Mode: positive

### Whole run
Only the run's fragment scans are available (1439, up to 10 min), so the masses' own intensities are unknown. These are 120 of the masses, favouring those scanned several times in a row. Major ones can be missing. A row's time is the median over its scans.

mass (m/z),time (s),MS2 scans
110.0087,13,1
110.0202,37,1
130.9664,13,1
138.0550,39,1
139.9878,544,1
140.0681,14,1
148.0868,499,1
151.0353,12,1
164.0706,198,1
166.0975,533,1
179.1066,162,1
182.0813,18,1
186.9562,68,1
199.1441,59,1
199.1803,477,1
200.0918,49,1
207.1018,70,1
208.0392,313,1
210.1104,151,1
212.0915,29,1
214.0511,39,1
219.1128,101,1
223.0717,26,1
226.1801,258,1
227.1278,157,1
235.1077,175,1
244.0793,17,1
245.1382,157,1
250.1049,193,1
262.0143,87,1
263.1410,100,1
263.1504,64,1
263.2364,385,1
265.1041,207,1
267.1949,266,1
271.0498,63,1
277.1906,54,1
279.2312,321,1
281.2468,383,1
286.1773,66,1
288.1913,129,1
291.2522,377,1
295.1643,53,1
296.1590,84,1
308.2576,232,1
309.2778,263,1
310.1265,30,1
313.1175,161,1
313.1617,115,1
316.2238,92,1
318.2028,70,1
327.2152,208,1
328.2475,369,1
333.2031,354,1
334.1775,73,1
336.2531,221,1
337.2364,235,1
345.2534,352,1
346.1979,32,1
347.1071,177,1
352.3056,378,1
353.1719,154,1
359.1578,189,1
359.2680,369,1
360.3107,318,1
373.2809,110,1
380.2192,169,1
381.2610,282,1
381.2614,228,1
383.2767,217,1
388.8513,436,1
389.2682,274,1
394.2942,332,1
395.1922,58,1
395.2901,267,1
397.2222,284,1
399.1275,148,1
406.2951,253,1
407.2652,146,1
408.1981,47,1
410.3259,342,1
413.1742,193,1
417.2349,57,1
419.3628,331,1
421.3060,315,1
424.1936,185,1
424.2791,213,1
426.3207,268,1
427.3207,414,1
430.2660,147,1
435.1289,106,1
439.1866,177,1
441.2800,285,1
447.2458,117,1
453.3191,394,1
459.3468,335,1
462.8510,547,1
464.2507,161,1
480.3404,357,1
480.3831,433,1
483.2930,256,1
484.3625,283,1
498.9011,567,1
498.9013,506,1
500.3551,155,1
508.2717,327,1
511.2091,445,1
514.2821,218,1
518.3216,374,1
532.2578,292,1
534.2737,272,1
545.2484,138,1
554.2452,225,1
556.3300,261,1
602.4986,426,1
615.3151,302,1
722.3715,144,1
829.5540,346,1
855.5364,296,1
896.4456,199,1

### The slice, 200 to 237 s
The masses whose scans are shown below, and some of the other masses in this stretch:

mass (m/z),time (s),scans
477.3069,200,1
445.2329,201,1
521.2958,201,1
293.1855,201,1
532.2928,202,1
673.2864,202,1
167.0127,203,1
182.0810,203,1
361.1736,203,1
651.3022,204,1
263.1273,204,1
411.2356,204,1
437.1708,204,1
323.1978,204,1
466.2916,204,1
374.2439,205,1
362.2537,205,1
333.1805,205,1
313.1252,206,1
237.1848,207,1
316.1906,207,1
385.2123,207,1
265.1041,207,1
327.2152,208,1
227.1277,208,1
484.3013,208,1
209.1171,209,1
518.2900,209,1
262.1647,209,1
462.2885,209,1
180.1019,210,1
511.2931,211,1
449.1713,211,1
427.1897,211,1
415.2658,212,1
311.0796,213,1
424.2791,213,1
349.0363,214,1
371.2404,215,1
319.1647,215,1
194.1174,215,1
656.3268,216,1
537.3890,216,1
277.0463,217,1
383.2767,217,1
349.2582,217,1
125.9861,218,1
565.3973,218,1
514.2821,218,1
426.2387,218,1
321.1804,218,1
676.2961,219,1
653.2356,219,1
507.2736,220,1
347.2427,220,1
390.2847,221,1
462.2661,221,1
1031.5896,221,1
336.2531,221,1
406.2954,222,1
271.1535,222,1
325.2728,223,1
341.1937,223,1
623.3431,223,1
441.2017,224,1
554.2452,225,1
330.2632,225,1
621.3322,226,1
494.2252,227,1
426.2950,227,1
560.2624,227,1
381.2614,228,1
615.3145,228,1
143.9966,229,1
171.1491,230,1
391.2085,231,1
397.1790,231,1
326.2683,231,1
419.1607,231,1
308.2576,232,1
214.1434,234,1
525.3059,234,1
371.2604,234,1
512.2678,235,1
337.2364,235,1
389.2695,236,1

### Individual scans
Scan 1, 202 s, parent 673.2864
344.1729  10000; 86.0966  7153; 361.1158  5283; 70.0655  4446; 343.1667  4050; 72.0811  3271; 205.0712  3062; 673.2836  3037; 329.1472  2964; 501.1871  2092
Best ion formula, uncertain: C34H42N4NaO9+. A better scan would help confirm this. Estimated probability 0.71.
Fragment ions: 70.0655 C4H8N+; 72.0811 C4H10N+; 86.0966 C5H12N+; 344.1729 C20H23N3NaO+; 673.2836 precursor

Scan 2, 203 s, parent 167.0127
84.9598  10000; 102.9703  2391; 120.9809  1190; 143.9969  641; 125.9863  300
Likely inorganic or metal-containing ion. Estimated probability 0.80.

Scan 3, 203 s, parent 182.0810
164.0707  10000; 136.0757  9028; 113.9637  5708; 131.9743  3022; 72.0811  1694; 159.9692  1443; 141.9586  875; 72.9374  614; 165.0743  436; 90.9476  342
Best ion formula, uncertain: C9H12NO3+. Estimated probability 0.68.
Fragment ions: 136.0757 C8H10NO+ loss of CH2O2; 164.0707 C9H10NO2+ loss of H2O
Candidates for C9H11NO3 [M+H]+, with the chance of each: Tyrosine, NC(Cc1ccc(O)cc1)C(=O)O (0.12); other (0.88)

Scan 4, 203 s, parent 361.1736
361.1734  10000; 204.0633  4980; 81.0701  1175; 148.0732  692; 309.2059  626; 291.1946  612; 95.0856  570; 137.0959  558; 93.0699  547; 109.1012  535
Best ion formula, uncertain: C17H26N2NaO5+. Another ion of the same compound would help confirm this. Estimated probability 0.82.
Fragment ions: 81.0701 C6H9+; 93.0699 C7H9+; 95.0856 C7H11+; 109.1012 C8H13+; 137.0959 C9H13O+; 148.0732 C7H11NNaO+; 204.0633 C9H11NNaO3+ loss of C8H15NO2; 361.1734 precursor

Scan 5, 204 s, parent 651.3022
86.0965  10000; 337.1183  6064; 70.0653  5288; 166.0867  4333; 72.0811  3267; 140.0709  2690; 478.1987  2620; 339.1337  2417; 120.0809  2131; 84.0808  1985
Ion C34H43N4O9+, likely [M+H]+ of C34H42N4O9; structure open. Estimated probability 0.82.
Fragment ions: 70.0653 C4H8N+; 72.0811 C4H10N+; 84.0808 C5H10N+; 86.0965 C5H12N+; 120.0809 C8H10N+; 140.0709 C7H10NO2+; 166.0867 C9H12NO2+; 337.1183 C19H17N2O4+; 339.1337 C19H19N2O4+

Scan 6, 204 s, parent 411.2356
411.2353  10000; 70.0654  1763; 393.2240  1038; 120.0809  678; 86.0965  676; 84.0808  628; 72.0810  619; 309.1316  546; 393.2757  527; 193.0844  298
Neutral losses: H2O to 393.2240. By mass alone: 120.0809 C8H10N+, 86.0965 C5H12N+, 84.0808 C5H10N+, 72.0810 C4H10N+, 70.0654 C4H8N+. Often a marker: 120.0809 (phenylalanine immonium), 86.0965 (leucine or isoleucine immonium), 84.0808 (lysine or pipecolate immonium); isomers are possible.

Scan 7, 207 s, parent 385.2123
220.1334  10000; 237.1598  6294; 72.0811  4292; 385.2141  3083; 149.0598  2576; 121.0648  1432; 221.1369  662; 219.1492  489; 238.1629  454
The ion is C22H29N2O4+. Estimated probability 0.98.
Fragment ions: 72.0811 C4H10N+; 121.0648 C8H9O+; 149.0598 C9H9O2+; 219.1492 C13H19N2O+ loss of C9H10O3; 220.1334 C13H18NO2+ loss of C9H11NO2; 237.1598 C13H21N2O2+ loss of C9H8O2; 385.2141 precursor

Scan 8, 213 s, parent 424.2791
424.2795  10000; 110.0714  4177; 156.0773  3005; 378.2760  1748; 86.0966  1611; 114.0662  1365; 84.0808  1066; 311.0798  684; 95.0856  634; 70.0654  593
Ion C22H38N3O5+, likely [M+H]+ of C22H37N3O5; structure open. Estimated probability 0.90. Likely class: Carboxylic acids and derivatives.
Fragment ions: 70.0654 C4H8N+; 84.0808 C5H10N+; 86.0966 C5H12N+; 95.0856 C7H11+; 110.0714 C5H8N3+; 114.0662 C4H8N3O+; 156.0773 C6H10N3O2+; 378.2760 C21H36N3O3+ loss of CH2O2; 424.2795 precursor
Candidates for C22H37N3O5 [M+H]+, with the chance of each: O=C(O)CCCCCCCCCCCCCCC(=O)NC(Cc1cnc[nH]1)C(=O)O (in silico) (0.21); other (0.79)

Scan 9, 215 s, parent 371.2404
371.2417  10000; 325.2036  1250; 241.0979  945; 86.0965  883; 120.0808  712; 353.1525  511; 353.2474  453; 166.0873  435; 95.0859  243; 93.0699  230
By mass alone: 120.0808 C8H10N+, 95.0859 C7H11+, 93.0699 C7H9+, 86.0965 C5H12N+. Often a marker: 120.0808 (phenylalanine immonium), 86.0965 (leucine or isoleucine immonium); isomers are possible.

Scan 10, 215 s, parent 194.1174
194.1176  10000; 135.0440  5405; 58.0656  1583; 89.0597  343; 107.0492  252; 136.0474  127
Tentatively (4-carboxyphenyl)methyl-trimethylazanium, C[N+](C)(C)Cc1ccc(C(=O)O)cc1 (C11H16NO2, [M]+). Estimated probability 0.58.
Fragment ions: 58.0656 C3H8N+ loss of C8H8O2; 107.0492 C7H7O+ loss of C4H9NO; 135.0440 C8H7O2+ loss of C3H9N; 194.1176 precursor
Candidates for C11H16NO2 [M]+, with the chance of each: (4-carboxyphenyl)methyl-trimethylazanium, C[N+](C)(C)Cc1ccc(C(=O)O)cc1 (0.58); (3-carboxyphenyl)methyl-trimethylazanium, C[N+](C)(C)Cc1cccc(C(=O)O)c1 (0.06); other (0.36)

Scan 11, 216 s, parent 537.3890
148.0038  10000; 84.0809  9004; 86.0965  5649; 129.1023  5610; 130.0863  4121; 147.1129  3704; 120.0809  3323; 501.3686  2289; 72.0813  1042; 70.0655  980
Likely Lys-CA, CC(CCC(=O)NC(CCCCN)C(=O)O)C1CCC2C3C(O)CC4CC(O)CCC4(C)C3CC(O)C12C or a close isomer (C30H52N2O6, [M+H]+). Estimated probability 0.78.
Fragment ions: 70.0655 C4H8N+; 72.0813 C4H10N+; 84.0809 C5H10N+; 86.0965 C5H12N+; 120.0809 C8H10N+; 129.1023 C6H13N2O+; 130.0863 C6H12NO2+; 147.1129 C6H15N2O2+; 501.3686 C30H49N2O4+ loss of 2 H2O
Candidates for C30H52N2O6 [M+H]+, with the chance of each: Lys-CA, CC(CCC(=O)NC(CCCCN)C(=O)O)C1CCC2C3C(O)CC4CC(O)CCC4(C)C3CC(O)C12C (0.30); other (0.70)

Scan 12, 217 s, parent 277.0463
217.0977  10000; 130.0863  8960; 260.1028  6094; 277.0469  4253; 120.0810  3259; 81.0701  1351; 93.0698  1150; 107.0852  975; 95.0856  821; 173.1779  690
Likely inorganic or metal-containing ion. A better scan would help confirm this. Estimated probability 0.78.

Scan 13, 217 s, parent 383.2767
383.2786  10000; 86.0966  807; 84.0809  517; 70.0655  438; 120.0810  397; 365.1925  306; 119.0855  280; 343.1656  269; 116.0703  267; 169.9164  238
By mass alone: 120.0810 C8H10N+, 119.0855 C9H11+, 116.0703 C5H10NO2+, 86.0966 C5H12N+, 84.0809 C5H10N+, 70.0655 C4H8N+. Often a marker: 120.0810 (phenylalanine immonium), 86.0966 (leucine or isoleucine immonium), 84.0809 (lysine or pipecolate immonium); isomers are possible.

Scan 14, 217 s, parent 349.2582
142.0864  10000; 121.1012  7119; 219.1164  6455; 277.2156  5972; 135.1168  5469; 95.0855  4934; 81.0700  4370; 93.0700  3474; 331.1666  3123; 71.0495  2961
Ion C18H37O6+, likely [M+H]+ of C18H36O6; structure open. Estimated probability 0.95. Likely class: Fatty Acyls.
Fragment ions: 71.0495 C4H7O+; 81.0700 C6H9+; 93.0700 C7H9+; 95.0855 C7H11+; 121.1012 C9H13+; 135.1168 C10H15+; 277.2156 C18H29O2+
Candidates for C18H36O6 [M+H]+, with the chance of each: 9,10,12,13-Tetrahydroxyoctadecanoic acid, CCCCCC(O)C(O)CC(O)C(O)CCCCCCCC(=O)O (0.19); O=C(O)CCCCCCCC(O)CCC(O)C(O)CCCCCO (in silico) (0.05); other (0.76)

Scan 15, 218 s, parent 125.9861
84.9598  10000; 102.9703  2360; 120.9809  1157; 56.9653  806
Reads as calcium adduct ion (CaC3H4NO2+). Estimated probability 0.65.

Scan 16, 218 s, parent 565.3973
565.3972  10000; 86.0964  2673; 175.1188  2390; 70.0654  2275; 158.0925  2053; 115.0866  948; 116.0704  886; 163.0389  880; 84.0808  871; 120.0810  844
Tentatively Arg-CA, CC(CCC(=O)NC(CCCNC(=N)N)C(=O)O)C1CCC2C3C(O)CC4CC(O)CCC4(C)C3CC(O)C12C or a related isomer (C30H52N4O6, [M+H]+). A better scan would help confirm this. Estimated probability 0.57.
Fragment ions: 70.0654 C4H8N+; 84.0808 C5H10N+; 86.0964 C5H12N+; 115.0866 C5H11N2O+; 116.0704 C5H10NO2+; 120.0810 C8H10N+; 158.0925 C6H12N3O2+; 163.0389 C9H7O3+; 175.1188 C6H15N4O2+; 565.3972 precursor

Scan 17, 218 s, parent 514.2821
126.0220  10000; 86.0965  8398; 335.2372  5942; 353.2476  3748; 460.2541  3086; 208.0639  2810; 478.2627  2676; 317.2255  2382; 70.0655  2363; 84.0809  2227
Ion C26H44NO7S+, likely [M+H]+ of C26H43NO7S; structure open. Estimated probability 0.89.
Fragment ions: 70.0655 C4H8N+; 84.0809 C5H10N+; 86.0965 C5H12N+; 126.0220 C2H8NO3S+; 208.0639 C7H14NO4S+; 317.2255 C24H29+; 335.2372 C24H31O+; 353.2476 C24H33O2+; 460.2541 C26H38NO4S+ loss of 3 H2O; 478.2627 C26H40NO5S+ loss of 2 H2O
Candidates for C26H43NO7S [M+H]+, with the chance of each: 7-oxo-taurodeoxycholate, CC(CCC(=O)NCCS(=O)(=O)O)C1CCC2C3C(=O)CC4CC(O)CCC4(C)C3CC(O)C12C (0.15); CC(CCC(=O)NCCS(=O)(=O)O)C1CCC2C3C(=O)C(O)C4CC(O)CCC4(C)C3CCC12C (in silico) (0.04); CC(CCC(=O)NCCS(=O)(=O)O)C1CC(O)C2=C3CCC4CC(O)CCC4(C)C3CC(O)C21C (in silico) (0.03); other (0.78)

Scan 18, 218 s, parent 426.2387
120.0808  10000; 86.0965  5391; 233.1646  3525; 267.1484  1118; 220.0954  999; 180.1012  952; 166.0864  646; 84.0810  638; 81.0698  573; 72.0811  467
Ion C24H32N3O4+, likely [M+H]+ of C24H31N3O4; structure open. Estimated probability 0.97.
Fragment ions: 72.0811 C4H10N+; 81.0698 C6H9+; 84.0810 C5H10N+; 86.0965 C5H12N+; 120.0808 C8H10N+; 166.0864 C9H12NO2+; 180.1012 C10H14NO2+; 233.1646 C14H21N2O+ loss of C10H11NO3; 267.1484 C17H19N2O+ loss of C7H13NO3
Candidates for C24H31N3O4 [M+H]+, with the chance of each: Phe-Leu-Phe, CC(C)CC(NC(=O)C(N)Cc1ccccc1)C(=O)NC(Cc1ccccc1)C(=O)O (0.25); Leu-Phe-Phe, CC(C)CC(N)C(=O)NC(Cc1ccccc1)C(=O)NC(Cc1ccccc1)C(=O)O (0.14); Phe-Phe-Leu, CC(C)CC(NC(=O)C(Cc1ccccc1)NC(=O)C(N)Cc1ccccc1)C(=O)O (0.04); Phe-Ile-Phe, CCC(C)C(NC(=O)C(N)Cc1ccccc1)C(=O)NC(Cc1ccccc1)C(=O)O (0.03); other (0.54)

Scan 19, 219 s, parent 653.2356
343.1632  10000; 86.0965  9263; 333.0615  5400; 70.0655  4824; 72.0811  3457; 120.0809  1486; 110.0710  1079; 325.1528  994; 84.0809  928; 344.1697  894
By mass alone: 120.0809 C8H10N+, 110.0710 C5H8N3+, 86.0965 C5H12N+, 84.0809 C5H10N+, 72.0811 C4H10N+, 70.0655 C4H8N+. Often a marker: 86.0965 (leucine or isoleucine immonium), 70.0655 (proline immonium); isomers are possible.

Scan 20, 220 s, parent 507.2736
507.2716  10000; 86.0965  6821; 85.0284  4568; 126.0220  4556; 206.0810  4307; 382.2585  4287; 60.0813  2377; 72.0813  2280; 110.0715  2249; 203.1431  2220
By mass alone: 86.0965 C5H12N+, 85.0284 C4H5O2+, 72.0813 C4H10N+, 60.0813 C3H10N+. Often a marker: 85.0284 (the acylcarnitine marker); isomers are possible.

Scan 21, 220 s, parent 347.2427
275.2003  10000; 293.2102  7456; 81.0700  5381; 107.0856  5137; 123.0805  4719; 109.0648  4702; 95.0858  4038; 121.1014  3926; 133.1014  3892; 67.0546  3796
A weak lead: FA 18:1;O4, C18H34O6, [M+H]+. Estimated probability 0.67.
Fragment ions: 67.0546 C5H7+; 81.0700 C6H9+; 95.0858 C7H11+; 107.0856 C8H11+; 109.0648 C7H9O+; 121.1014 C9H13+; 123.0805 C8H11O+; 133.1014 C10H13+; 275.2003 C18H27O2+; 293.2102 C18H29O3+ loss of 3 H2O

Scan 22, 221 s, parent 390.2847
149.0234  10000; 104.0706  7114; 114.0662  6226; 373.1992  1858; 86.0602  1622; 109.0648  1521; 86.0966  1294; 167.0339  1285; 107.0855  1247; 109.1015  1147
Best ion formula, uncertain: C20H40NO6+. A better scan would help confirm this. Estimated probability 0.72.
Fragment ions: 107.0855 C8H11+; 109.0648 C7H9O+; 109.1015 C8H13+; 149.0234 C8H5O3+; 167.0339 C8H7O4+

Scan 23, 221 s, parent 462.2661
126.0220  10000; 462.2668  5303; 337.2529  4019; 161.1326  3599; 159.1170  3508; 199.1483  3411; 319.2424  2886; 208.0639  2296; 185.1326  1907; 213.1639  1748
Best ion formula, uncertain: C26H40NO4S+. Estimated probability 0.64.
Fragment ions: 126.0220 C2H8NO3S+; 159.1170 C12H15+; 161.1326 C12H17+; 185.1326 C14H17+; 199.1483 C15H19+; 208.0639 C7H14NO4S+; 213.1639 C16H21+; 319.2424 C24H31+; 337.2529 C24H33O+ loss of C2H7NO3S; 462.2668 precursor

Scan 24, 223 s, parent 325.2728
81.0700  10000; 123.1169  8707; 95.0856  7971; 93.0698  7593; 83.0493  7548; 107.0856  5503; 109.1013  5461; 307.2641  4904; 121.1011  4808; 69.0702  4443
By mass alone: 123.1169 C9H15+, 121.1011 C9H13+, 109.1013 C8H13+, 107.0856 C8H11+, 95.0856 C7H11+, 93.0698 C7H9+, 81.0700 C6H9+, 69.0702 C5H9+.

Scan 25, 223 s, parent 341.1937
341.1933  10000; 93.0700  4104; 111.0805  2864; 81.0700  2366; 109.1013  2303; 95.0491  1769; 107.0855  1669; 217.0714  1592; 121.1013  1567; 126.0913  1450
By mass alone: 121.1013 C9H13+, 109.1013 C8H13+, 107.0855 C8H11+, 93.0700 C7H9+, 81.0700 C6H9+.

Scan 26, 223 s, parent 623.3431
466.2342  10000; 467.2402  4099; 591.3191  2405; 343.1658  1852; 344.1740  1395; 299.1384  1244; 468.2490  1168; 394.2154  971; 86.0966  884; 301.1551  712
Best ion formula, uncertain: C34H47N4O7+. Estimated probability 0.66.
Fragment ions: 86.0966 C5H12N+; 299.1384 C17H19N2O3+; 301.1551 C17H21N2O3+; 343.1658 C19H23N2O4+; 344.1740 C22H22N3O+; 466.2342 C26H32N3O5+ loss of C8H15NO2; 468.2490 C26H34N3O5+ loss of C8H13NO2; 591.3191 C33H43N4O6+ loss of CH4O

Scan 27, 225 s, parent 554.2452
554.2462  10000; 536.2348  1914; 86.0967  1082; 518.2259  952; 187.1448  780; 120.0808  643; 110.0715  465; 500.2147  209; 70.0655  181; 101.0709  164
Neutral losses: H2O to 536.2348, 2 H2O to 518.2259, 3 H2O to 500.2147. By mass alone: 120.0808 C8H10N+, 101.0709 C4H9N2O+, 86.0967 C5H12N+, 70.0655 C4H8N+. Often a marker: 120.0808 (phenylalanine immonium), 86.0967 (leucine or isoleucine immonium); isomers are possible. Tentative formulas, best first: C24H36N5O10+, score 0.23.

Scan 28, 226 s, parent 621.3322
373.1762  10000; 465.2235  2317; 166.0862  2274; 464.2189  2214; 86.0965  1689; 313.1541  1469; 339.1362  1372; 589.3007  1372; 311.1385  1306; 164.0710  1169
Best ion formula, uncertain: C34H45N4O7+. Estimated probability 0.74.
Fragment ions: 86.0965 C5H12N+; 164.0710 C9H10NO2+; 166.0862 C9H12NO2+; 311.1385 C18H19N2O3+; 313.1541 C18H21N2O3+; 373.1762 C20H25N2O5+; 464.2189 C26H30N3O5+ loss of C8H15NO2; 465.2235 C26H31N3O5+•; 589.3007 C33H41N4O6+ loss of CH4O

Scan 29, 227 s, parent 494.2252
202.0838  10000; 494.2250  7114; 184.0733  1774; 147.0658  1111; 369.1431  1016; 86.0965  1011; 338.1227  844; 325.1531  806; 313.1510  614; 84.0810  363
Best ion formula, uncertain: C25H33N3NaO6+. Another ion of the same compound would help confirm this. Estimated probability 0.81.
Fragment ions: 86.0965 C5H12N+; 147.0658 C6H11O4+; 202.0838 C10H13NNaO2+; 313.1510 C16H22N2NaO3+ loss of C9H11NO3; 494.2250 precursor

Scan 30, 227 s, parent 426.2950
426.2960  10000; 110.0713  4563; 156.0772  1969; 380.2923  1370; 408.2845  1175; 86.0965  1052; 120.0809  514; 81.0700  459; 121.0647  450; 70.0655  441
Ion C22H40N3O5+, likely [M+H]+ of C22H39N3O5; structure open. A better scan would help confirm this. Estimated probability 0.74.
Fragment ions: 70.0655 C4H8N+; 81.0700 C6H9+; 86.0965 C5H12N+; 110.0713 C5H8N3+; 120.0809 C8H10N+; 121.0647 C8H9O+; 156.0772 C6H10N3O2+; 380.2923 C21H38N3O3+ loss of CH2O2; 408.2845 C22H38N3O4+ loss of H2O; 426.2960 precursor
Candidates for C22H39N3O5 [M+H]+, with the chance of each: O=C(CCCCCCCCC(O)CCCCCCO)NC(Cc1cnc[nH]1)C(=O)O (in silico) (0.09); O=C(CC(O)CCCCCCCCCCCCCO)NC(Cc1c[nH]cn1)C(=O)O (in silico) (0.05); other (0.86)

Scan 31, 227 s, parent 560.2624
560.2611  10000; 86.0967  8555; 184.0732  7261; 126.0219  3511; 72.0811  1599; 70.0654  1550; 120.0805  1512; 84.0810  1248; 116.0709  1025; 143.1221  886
By mass alone: 120.0805 C8H10N+, 116.0709 C5H10NO2+, 86.0967 C5H12N+, 84.0810 C5H10N+, 72.0811 C4H10N+, 70.0654 C4H8N+. Often a marker: 120.0805 (phenylalanine immonium), 70.0654 (proline immonium); isomers are possible.

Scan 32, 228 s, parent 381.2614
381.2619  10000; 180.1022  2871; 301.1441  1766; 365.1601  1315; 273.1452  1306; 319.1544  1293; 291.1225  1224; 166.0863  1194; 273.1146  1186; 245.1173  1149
Unknown.

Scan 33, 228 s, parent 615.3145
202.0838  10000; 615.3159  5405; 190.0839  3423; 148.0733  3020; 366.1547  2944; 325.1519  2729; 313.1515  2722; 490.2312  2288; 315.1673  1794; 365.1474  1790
Tentatively Urobilinogen, CCC1=C(C)C(Cc2[nH]c(Cc3[nH]c(CC4NC(=O)C(C)=C4CC)c(C)c3CCC(=O)O)c(CCC(=O)O)c2C)NC1=O (C33H44N4O6, [M+Na]+). Estimated probability 0.64. Likely class: Tetrapyrroles and derivatives.
Fragment ions: 148.0733 C7H11NNaO+; 190.0839 C9H13NNaO2+; 202.0838 C10H13NNaO2+; 615.3159 precursor
Candidates for C33H44N4O6 [M+Na]+, with the chance of each: Urobilinogen, CCC1=C(C)C(Cc2[nH]c(Cc3[nH]c(CC4NC(=O)C(C)=C4CC)c(C)c3CCC(=O)O)c(CCC(=O)O)c2C)NC1=O (0.64); CCC1=C(C)C(Cc2[nH]c(Cc3[nH]c(CC4NC(=O)C(CC)=C4C)c(C)c3CCC(=O)O)c(CCC(=O)O)c2C)NC1=O (0.04); other (0.32)

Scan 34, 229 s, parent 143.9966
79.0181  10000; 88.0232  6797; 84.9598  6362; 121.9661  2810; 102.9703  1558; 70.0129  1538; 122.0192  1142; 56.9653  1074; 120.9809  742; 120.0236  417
Likely inorganic or metal-containing ion. A better scan would help confirm this. Estimated probability 0.78.

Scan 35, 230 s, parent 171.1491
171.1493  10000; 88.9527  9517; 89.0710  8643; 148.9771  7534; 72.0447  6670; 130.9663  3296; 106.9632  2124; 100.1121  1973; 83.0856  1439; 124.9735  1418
Ion C9H19N2O+, likely [M+H]+ of C9H18N2O; structure open.

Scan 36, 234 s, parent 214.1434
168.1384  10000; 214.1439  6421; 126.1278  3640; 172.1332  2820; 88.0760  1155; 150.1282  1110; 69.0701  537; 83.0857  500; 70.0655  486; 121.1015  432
Ion C11H20NO3+, likely [M+H]+ of C11H19NO3; structure open. Estimated probability 0.96. Likely class: Carboxylic acids and derivatives.
Fragment ions: 69.0701 C5H9+ loss of C6H11NO3; 70.0655 C4H8N+ loss of C7H12O3; 83.0857 C6H11+ loss of C5H9NO3; 88.0760 C4H10NO+ loss of C7H10O2; 121.1015 C9H13+ loss of C2H7NO3; 126.1278 C8H16N+ loss of C3H4O3; 150.1282 C10H16N+ loss of CH2O2 + H2O; 168.1384 C10H18NO+ loss of CH2O2; 172.1332 C9H18NO2+ loss of C2H2O; 214.1439 precursor
Candidates for C11H19NO3 [M+H]+, with the chance of each: 4-methyl-2-[[(Z)-4-oxopent-2-en-2-yl]amino]pentanoic acid, CC(=O)C=C(C)NC(CC(C)C)C(=O)O (0.30); CCC(C)C(NC(C)=CC(C)=O)C(=O)O (in silico) (0.03); other (0.67)

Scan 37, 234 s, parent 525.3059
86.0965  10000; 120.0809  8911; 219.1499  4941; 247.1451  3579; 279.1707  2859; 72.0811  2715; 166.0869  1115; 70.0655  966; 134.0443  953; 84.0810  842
Ion C29H41N4O5+, likely [M+H]+ of C29H40N4O5; structure open. Estimated probability 0.95.
Fragment ions: 70.0655 C4H8N+; 72.0811 C4H10N+; 84.0810 C5H10N+; 86.0965 C5H12N+; 120.0809 C8H10N+; 134.0443 C4H8NO4+; 166.0869 C9H12NO2+; 219.1499 C13H19N2O+; 247.1451 C14H19N2O2+; 279.1707 C15H23N2O3+
Candidates for C29H40N4O5 [M+H]+, with the chance of each: CC(C)CC(NC(=O)C(NC(=O)C(N)Cc1ccccc1)C(C)C)C(=O)NC(Cc1ccccc1)C(=O)O (in silico) (0.18); CCC(C)C(NC(=O)C(NC(=O)C(N)Cc1ccccc1)C(C)C)C(=O)NC(Cc1ccccc1)C(=O)O (in silico) (0.05); other (0.77)

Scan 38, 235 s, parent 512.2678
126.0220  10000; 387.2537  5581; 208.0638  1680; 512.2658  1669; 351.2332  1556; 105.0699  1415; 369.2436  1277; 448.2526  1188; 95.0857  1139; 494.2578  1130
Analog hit: taurohyocholic acid | CC(CCC(=O)NCCS(=O)(=O)O)C1CCC2C3C(O)C(O)C4CC(O)CCC4(C)C3CCC12C | [M+H-2H2O]+ | delta +31.9898 | +O2. That gives C26H42NO7S+. The link is tentative.
Fragment ions: 95.0857 C7H11+; 105.0699 C8H9+; 126.0220 C2H8NO3S+; 208.0638 C7H14NO4S+; 351.2332 C24H31O2+; 369.2436 C24H33O3+; 387.2537 C24H35O4+ loss of C2H7NO3S; 494.2578 C26H40NO6S+ loss of H2O; 512.2658 precursor

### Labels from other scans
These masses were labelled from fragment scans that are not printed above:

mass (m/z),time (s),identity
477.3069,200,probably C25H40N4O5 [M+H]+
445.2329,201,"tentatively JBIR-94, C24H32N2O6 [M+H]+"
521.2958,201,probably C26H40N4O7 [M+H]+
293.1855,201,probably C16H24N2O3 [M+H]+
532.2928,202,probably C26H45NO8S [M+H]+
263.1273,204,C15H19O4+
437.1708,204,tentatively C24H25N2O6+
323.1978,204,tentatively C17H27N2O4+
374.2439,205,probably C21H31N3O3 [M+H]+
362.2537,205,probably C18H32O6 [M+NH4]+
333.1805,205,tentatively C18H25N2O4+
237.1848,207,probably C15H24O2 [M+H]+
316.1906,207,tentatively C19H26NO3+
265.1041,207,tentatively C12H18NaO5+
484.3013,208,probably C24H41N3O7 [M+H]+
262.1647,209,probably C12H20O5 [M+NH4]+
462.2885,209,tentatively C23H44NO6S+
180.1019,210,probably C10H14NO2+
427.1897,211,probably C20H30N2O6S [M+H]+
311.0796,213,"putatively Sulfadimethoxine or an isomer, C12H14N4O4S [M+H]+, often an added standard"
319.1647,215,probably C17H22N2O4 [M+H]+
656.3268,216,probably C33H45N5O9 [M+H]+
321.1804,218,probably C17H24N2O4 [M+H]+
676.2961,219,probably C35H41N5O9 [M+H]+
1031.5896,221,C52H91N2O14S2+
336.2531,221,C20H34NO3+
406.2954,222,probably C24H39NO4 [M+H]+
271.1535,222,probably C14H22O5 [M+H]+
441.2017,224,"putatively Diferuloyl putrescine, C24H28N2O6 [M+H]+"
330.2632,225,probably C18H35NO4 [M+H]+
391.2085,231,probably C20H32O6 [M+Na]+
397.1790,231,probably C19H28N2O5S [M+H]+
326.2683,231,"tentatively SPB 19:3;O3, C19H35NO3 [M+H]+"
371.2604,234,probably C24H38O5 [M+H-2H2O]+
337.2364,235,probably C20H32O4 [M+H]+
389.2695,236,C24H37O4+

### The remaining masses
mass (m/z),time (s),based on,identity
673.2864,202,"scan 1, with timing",probably [M+Na]+ of the molecule that gives 651.3022 (C34H42N4O9)
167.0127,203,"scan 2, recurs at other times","probably an inorganic or metal-containing ion (perhaps background, or a peak's tail)"
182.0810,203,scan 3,tentatively C9H12NO3+
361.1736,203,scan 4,tentatively C17H26N2NaO5+
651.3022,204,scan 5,probably C34H42N4O9 [M+H]+
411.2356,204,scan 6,unknown
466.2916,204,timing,probably [M+H-H2O]+ of the molecule that gives 484.3013 (C24H41N3O7)
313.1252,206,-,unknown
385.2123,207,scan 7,C22H29N2O4+
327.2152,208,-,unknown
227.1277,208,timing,probably [M+H-H2O]+ of the molecule that gives 262.1647 (C12H20O5)
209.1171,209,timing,probably [M+H-2H2O]+ of the molecule that gives 262.1647 (C12H20O5)
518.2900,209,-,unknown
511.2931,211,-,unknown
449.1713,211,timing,probably [M+Na]+ of the molecule that gives 427.1897 (C20H30N2O6S)
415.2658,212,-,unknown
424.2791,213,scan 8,probably C22H37N3O5 [M+H]+
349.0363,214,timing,"probably [M+K]+ of the molecule that gives 311.0796 (putatively Sulfadimethoxine or an isomer), often an added standard"
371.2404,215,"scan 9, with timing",probably [M+Na]+ of the molecule that gives 349.2582 (C18H36O6)
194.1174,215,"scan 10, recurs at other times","tentatively (4-carboxyphenyl)methyl-trimethylazanium, C11H16NO2 [M]+, usually a lab contaminant (perhaps background, or a peak's tail)"
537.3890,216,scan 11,"likely Lys-CA or an isomer, C30H52N2O6 [M+H]+"
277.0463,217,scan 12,probably an inorganic or metal-containing ion
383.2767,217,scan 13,unknown
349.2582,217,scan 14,probably C18H36O6 [M+H]+
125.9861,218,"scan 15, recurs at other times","probably a calcium adduct ion (perhaps background, or a peak's tail)"
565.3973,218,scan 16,"tentatively Arg-CA or an isomer, C30H52N4O6 [M+H]+"
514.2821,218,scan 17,probably C26H43NO7S [M+H]+
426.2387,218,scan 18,probably C24H31N3O4 [M+H]+
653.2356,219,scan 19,unknown
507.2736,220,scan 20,unknown
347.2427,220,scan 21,"tentatively FA 18:1;O4, C18H34O6 [M+H]+"
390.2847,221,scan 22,tentatively C20H40NO6+
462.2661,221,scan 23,tentatively C26H40NO4S+
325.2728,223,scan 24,unknown
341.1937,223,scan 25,unknown
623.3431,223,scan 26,tentatively C34H47N4O7+
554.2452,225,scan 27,unknown
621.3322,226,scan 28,tentatively C34H45N4O7+
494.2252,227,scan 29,tentatively C25H33N3NaO6+
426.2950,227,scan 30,probably C22H39N3O5 [M+H]+
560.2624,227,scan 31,unknown
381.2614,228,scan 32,unknown
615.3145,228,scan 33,"tentatively Urobilinogen, C33H44N4O6 [M+Na]+"
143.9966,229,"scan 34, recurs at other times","probably an inorganic or metal-containing ion (perhaps background, or a peak's tail)"
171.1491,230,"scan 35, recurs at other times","probably C9H18N2O [M+H]+ (perhaps background, or a peak's tail)"
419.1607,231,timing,probably [M+Na]+ of the molecule that gives 397.1790 (C19H28N2O5S)
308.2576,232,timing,probably [M+H-H2O]+ of the molecule that gives 326.2683 (tentatively SPB 19:3;O3)
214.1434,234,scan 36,probably C11H19NO3 [M+H]+
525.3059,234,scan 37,probably C29H40N4O5 [M+H]+
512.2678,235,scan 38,C26H42NO7S+

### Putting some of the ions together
- At 204 s, 2 masses probably come from one molecule, C34H42N4O9: 651.3022 [M+H]+ and 673.2864 [M+Na]+.
- At 208 s, 2 masses probably come from one molecule, C24H41N3O7: 484.3013 [M+H]+ and 466.2916 [M+H-H2O]+.
- At 209 s, 3 masses probably come from one molecule, C12H20O5: 262.1647 [M+NH4]+, 227.1277 [M+H-H2O]+ and 209.1171 [M+H-2H2O]+.
- At 211 s, 2 masses probably come from one molecule, C20H30N2O6S: 427.1897 [M+H]+ and 449.1713 [M+Na]+.
- At 213 s, 2 masses probably come from one molecule, putatively Sulfadimethoxine or an isomer (C12H14N4O4S), often an added standard: 311.0796 [M+H]+ and 349.0363 [M+K]+.
- At 217 s, 2 masses probably come from one molecule, C18H36O6: 349.2582 [M+H]+ and 371.2404 [M+Na]+.
- At 231 s, 2 masses probably come from one molecule, C19H28N2O5S: 397.1790 [M+H]+ and 419.1607 [M+Na]+.
- At 231 s, 2 masses probably come from one molecule, tentatively SPB 19:3;O3 (C19H35NO3): 326.2683 [M+H]+ and 308.2576 [M+H-H2O]+.